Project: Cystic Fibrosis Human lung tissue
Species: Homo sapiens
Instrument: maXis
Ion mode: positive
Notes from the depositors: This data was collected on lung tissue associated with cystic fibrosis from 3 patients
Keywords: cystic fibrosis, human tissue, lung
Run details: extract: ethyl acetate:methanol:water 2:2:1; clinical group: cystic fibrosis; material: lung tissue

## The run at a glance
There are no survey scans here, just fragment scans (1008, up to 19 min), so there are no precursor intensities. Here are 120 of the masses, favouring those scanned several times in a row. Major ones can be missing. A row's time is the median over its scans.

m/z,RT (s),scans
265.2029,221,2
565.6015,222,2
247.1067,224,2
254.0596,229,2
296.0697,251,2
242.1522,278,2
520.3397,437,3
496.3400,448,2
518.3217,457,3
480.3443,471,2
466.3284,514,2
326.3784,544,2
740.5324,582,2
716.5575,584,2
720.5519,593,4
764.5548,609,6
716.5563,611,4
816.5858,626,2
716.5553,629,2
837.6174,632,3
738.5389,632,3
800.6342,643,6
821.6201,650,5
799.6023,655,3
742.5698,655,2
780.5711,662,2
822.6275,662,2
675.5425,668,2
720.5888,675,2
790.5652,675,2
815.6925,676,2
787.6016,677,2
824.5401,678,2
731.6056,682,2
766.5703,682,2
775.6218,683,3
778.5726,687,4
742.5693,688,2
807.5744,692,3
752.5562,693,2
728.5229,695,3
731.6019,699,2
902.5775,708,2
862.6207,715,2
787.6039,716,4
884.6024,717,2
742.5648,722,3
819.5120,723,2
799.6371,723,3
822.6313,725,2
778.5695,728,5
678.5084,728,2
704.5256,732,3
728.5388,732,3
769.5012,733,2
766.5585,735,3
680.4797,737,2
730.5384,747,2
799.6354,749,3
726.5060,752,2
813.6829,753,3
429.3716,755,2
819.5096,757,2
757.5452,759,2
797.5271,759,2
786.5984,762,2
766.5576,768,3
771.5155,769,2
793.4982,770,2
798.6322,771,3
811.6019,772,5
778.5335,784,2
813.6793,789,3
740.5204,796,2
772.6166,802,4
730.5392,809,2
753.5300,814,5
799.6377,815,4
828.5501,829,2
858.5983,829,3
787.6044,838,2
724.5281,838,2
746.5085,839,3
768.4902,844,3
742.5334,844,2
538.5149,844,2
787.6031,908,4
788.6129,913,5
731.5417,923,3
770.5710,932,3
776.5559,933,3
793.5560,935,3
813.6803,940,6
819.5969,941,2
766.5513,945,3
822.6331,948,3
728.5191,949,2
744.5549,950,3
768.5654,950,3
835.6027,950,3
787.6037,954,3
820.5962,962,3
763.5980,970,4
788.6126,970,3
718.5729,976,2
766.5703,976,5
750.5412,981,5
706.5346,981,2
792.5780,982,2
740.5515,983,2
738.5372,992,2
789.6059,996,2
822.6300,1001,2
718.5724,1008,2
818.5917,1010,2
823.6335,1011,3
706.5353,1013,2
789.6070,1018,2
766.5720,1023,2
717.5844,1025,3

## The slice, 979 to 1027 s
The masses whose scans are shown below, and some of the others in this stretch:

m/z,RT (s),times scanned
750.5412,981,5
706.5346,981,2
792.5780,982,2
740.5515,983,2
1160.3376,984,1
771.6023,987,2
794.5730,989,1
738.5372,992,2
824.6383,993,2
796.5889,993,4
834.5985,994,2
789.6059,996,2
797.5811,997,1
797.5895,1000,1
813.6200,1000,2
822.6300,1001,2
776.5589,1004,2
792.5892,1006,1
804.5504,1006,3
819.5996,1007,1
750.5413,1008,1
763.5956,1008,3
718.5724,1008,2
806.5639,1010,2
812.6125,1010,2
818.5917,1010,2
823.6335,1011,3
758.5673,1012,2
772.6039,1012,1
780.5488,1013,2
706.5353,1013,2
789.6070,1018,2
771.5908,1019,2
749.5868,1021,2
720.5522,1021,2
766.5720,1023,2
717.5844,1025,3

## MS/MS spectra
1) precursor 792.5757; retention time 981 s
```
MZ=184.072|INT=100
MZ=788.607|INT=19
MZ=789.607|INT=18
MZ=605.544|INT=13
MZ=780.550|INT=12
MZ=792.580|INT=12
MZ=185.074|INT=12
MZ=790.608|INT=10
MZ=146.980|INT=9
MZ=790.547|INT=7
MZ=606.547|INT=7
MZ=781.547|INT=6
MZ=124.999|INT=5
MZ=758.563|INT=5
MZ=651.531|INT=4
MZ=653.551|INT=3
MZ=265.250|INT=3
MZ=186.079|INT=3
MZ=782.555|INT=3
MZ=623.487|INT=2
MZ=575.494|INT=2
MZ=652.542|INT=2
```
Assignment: Ion C42H83NO10P+, likely [M+H]+ of C42H82NO10P; structure open. Class: Glycerophospholipids.
Peak assignments:
- 792.580 C42H83NO10P+ precursor
- 606.547 C38H72NO4+

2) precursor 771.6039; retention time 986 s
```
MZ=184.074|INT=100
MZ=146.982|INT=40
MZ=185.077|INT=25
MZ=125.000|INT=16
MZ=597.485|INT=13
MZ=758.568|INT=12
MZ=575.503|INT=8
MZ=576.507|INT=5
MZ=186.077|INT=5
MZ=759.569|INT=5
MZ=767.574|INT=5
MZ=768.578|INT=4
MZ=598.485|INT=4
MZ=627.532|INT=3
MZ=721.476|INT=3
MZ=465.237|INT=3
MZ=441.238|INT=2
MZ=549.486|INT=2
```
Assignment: A weak lead: SM 38:3;O3, C43H83N2O7P, [M+H]+.
Peak assignments:
- 576.507 C33H71NO4P+

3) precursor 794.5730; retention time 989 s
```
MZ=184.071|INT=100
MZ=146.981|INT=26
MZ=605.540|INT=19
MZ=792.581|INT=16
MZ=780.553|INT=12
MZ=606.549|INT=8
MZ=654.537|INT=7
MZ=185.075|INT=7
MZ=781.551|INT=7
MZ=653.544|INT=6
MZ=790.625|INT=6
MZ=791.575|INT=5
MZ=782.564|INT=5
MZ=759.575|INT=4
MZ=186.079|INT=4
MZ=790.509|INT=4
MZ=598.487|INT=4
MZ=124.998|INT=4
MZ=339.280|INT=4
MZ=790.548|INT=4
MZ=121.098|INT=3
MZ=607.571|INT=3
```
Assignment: Best ion formula, uncertain: C45H81NO8P+.

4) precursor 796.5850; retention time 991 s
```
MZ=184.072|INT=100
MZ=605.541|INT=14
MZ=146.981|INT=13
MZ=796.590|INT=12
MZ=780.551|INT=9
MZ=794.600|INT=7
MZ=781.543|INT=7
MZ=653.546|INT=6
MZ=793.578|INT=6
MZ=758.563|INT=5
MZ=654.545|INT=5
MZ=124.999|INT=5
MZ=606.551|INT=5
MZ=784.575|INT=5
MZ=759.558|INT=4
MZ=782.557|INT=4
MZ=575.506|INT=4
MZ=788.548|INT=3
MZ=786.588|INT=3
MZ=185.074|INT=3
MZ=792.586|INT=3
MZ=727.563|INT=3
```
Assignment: Best ion formula, uncertain: C45H83NO8P+.
Peak assignments:
- 796.590 C45H83NO8P+ precursor
- 780.551 C44H79NO8P+
- 758.563 C42H81NO8P+

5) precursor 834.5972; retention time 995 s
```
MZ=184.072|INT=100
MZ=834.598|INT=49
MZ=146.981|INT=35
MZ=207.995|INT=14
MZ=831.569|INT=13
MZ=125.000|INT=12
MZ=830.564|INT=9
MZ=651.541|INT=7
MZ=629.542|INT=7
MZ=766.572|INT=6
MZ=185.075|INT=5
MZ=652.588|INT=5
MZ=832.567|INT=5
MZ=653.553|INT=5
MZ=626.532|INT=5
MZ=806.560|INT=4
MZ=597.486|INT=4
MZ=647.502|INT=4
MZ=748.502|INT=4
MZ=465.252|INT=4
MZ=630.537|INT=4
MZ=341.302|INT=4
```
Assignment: Ion C48H85NO8P+, likely [M+H]+ of C48H84NO8P; structure open. Class: Glycerophospholipids.
Peak assignments:
- 834.598 C48H85NO8P+ precursor
- 806.560 C46H81NO8P+
- 766.572 C44H81NO7P+
- 653.553 C43H73O4+

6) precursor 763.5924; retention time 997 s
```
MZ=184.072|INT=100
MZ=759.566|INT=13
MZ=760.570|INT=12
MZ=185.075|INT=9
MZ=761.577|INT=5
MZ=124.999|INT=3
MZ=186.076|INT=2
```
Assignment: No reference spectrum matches. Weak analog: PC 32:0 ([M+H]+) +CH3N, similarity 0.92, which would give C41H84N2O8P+. No formula scored well.

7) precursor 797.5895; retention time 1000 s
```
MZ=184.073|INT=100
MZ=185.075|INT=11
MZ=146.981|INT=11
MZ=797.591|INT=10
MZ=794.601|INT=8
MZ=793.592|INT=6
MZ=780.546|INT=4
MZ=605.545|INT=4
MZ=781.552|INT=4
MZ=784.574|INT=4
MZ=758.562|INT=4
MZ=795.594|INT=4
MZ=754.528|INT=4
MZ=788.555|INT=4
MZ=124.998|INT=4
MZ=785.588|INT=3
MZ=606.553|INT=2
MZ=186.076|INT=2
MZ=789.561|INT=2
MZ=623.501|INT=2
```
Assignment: Best ion formula, uncertain: C45H83NO8P+.

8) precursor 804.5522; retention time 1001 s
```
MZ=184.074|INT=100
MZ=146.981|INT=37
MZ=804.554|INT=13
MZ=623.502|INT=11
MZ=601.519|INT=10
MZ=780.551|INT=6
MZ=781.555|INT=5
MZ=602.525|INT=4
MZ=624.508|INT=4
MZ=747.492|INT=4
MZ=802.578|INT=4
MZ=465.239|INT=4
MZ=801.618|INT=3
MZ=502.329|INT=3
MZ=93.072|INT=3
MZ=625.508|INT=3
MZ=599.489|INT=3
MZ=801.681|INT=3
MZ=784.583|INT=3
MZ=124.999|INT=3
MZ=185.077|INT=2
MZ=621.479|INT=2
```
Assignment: Likely the lipid PC 38:7 (C46H78NO8P, [M+H]+).
Peak assignments:
- 804.554 C46H79NO8P+ precursor
- 601.519 C39H69O4+

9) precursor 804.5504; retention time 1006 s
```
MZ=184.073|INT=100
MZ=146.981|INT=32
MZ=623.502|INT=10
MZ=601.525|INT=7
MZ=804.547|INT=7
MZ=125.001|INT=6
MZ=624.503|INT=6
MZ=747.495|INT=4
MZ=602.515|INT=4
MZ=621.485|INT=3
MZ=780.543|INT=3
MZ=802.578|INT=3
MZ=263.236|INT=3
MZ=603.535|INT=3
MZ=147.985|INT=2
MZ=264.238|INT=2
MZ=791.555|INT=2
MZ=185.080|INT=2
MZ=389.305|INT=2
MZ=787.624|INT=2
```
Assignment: Likely the lipid PC 38:7 (C46H78NO8P, [M+H]+).
Peak assignments:
- 804.547 C46H79NO8P+ precursor
- 747.495 C43H72O8P+

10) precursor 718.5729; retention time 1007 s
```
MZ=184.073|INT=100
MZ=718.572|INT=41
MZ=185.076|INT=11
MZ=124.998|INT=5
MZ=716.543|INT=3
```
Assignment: Ion C40H81NO7P+, likely [M+H]+ of C40H80NO7P; structure open. Class: Glycerophospholipids.

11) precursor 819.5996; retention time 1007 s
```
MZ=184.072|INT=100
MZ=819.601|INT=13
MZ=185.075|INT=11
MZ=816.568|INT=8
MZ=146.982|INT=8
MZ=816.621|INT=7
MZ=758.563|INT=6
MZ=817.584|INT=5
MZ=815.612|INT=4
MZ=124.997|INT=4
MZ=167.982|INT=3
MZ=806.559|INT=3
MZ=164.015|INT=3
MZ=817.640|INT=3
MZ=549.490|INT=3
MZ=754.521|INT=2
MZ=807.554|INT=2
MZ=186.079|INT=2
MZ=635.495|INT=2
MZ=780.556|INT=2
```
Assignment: Likely the lipid PC 36:2;O2 (C44H84NO10P, [M+H]+). The selected precursor is its M+1 isotope peak.

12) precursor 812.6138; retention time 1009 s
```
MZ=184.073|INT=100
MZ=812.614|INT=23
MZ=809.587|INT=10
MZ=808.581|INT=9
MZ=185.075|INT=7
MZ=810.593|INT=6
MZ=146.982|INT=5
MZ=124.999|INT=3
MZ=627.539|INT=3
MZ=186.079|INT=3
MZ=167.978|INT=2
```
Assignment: Ion C46H87NO8P+, likely [M+H]+ of C46H86NO8P; structure open. Class: Glycerophospholipids.

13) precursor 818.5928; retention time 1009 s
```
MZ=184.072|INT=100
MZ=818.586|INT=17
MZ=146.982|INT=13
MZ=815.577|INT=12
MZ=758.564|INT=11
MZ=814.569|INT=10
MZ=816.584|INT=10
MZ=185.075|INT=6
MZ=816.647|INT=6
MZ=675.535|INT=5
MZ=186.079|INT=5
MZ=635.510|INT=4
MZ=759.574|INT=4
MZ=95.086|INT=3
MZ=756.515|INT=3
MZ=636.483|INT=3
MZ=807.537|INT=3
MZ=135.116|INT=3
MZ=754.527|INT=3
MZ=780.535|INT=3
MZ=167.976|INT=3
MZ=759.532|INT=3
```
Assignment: Ion C44H85NO10P+, likely [M+H]+ of C44H84NO10P; structure open. A better scan would help confirm this.
Peak assignments:
- 758.564 C42H81NO8P+

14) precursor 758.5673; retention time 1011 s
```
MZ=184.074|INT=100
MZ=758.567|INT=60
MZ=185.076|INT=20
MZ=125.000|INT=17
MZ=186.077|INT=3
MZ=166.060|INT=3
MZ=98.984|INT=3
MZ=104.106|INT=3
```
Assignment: Level 3: PC 34:2 | C42H80NO8P | [M+H]+. Only the total of carbons and double bonds is known.

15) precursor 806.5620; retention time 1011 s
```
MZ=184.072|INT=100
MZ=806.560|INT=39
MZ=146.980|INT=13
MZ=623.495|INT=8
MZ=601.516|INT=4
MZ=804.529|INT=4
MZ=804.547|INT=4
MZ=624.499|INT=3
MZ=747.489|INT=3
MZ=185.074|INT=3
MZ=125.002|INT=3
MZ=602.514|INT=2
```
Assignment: Ion C46H81NO8P+, likely [M+H]+ of C46H80NO8P; structure open. Class: Glycerophospholipids.
Peak assignments:
- 806.560 C46H81NO8P+ precursor
- 601.516 C39H69O4+

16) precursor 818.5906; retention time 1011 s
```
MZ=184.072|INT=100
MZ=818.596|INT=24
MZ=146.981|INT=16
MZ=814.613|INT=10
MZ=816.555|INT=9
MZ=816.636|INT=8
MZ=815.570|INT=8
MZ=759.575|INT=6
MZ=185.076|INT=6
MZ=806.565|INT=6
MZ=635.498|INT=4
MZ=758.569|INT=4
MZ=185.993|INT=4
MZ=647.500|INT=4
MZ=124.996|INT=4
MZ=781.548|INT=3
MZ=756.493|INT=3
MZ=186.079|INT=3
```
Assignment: Ion C44H85NO10P+, likely [M+H]+ of C44H84NO10P; structure open. Class: Glycerophospholipids.

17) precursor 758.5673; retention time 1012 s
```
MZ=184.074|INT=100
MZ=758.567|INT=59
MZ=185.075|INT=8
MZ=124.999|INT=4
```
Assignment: [M+H]+ of PC 34:2, C42H80NO8P.

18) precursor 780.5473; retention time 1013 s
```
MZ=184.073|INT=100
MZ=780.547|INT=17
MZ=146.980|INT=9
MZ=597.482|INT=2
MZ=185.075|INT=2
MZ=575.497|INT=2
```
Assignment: Ion formula C42H80NNaO8P+; adduct and structure open. Class: Glycerophospholipids. This ion alone may not settle the call.

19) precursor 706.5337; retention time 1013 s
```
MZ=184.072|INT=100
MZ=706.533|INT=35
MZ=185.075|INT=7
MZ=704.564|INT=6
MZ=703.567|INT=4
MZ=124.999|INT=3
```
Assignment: phosphatidylcholine; PC 30:0; C38H76NO8P; [M+H]+. Sum composition; the individual chains are not resolved.

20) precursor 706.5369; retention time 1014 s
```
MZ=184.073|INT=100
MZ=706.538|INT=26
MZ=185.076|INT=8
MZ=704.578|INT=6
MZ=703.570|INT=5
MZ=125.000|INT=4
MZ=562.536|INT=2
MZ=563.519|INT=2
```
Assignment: phosphatidylcholine; PC 30:0; C38H76NO8P; [M+H]+.

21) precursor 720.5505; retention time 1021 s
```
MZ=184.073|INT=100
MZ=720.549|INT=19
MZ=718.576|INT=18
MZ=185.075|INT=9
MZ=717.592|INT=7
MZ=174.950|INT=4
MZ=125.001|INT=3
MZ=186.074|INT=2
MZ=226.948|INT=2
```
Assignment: Level 3: PC 31:0 | C39H78NO8P | [M+H]+.

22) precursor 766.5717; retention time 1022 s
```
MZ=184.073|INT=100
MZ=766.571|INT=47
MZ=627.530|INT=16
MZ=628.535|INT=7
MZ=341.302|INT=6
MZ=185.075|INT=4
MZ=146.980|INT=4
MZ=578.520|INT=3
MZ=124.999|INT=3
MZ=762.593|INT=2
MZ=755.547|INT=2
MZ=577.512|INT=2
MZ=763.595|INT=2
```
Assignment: Best ion formula, uncertain: C44H81NO7P+. Class: Glycerophospholipids.
Peak assignments:
- 766.571 C44H81NO7P+ precursor
- 341.302 C21H41O3+

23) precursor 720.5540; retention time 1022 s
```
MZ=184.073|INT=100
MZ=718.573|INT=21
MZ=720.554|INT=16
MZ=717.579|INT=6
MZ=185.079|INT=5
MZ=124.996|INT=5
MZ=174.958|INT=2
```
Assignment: Fragments are those of a phosphatidylcholine. Mass fits PC 31:0, C39H78NO8P, as [M+H]+. Only the total of carbons and double bonds is known.

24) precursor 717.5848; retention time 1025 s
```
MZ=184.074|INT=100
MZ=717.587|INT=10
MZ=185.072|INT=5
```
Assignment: Ion C40H82N2O6P+, likely [M+H]+ of C40H81N2O6P; structure open. A better scan would help confirm this.

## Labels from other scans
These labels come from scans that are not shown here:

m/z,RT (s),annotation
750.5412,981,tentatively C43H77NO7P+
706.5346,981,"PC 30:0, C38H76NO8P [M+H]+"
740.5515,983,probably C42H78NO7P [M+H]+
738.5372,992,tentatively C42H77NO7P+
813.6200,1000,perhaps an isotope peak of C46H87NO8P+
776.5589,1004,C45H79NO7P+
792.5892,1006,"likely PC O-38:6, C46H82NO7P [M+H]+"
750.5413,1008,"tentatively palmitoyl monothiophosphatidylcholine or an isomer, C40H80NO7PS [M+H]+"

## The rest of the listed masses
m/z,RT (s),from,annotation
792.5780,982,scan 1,probably C42H82NO10P [M+H]+
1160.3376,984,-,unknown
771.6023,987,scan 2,"tentatively SM 38:3;O3, C43H83N2O7P [M+H]+"
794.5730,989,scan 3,tentatively C45H81NO8P+
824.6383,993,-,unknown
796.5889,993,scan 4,tentatively C45H83NO8P+
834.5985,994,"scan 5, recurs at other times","probably C48H84NO8P [M+H]+ (perhaps background, or a peak's tail)"
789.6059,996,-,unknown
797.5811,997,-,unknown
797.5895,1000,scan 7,perhaps an isotope peak of C45H83NO8P+
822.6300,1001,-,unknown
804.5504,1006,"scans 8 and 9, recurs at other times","likely PC 38:7, C46H78NO8P [M+H]+ (perhaps background, or a peak's tail)"
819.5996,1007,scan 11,perhaps an isotope peak of C44H85NO10P+
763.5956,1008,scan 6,unknown
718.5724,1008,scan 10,probably C40H80NO7P [M+H]+
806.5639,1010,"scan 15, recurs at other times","probably C46H80NO8P [M+H]+ (perhaps background, or a peak's tail)"
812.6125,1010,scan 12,probably C46H86NO8P [M+H]+
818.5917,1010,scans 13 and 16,probably C44H84NO10P [M+H]+
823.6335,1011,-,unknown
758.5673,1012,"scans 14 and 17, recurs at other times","PC 34:2, C42H80NO8P [M+H]+ (perhaps background, or a peak's tail)"
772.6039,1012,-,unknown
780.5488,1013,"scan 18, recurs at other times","probably C42H80NNaO8P+ (perhaps background, or a peak's tail)"
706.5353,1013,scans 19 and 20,"PC 30:0, C38H76NO8P [M+H]+"
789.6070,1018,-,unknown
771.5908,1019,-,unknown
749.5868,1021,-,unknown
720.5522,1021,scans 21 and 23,"PC 31:0, C39H78NO8P [M+H]+"
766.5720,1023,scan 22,tentatively C44H81NO7P+
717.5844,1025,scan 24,probably C40H81N2O6P [M+H]+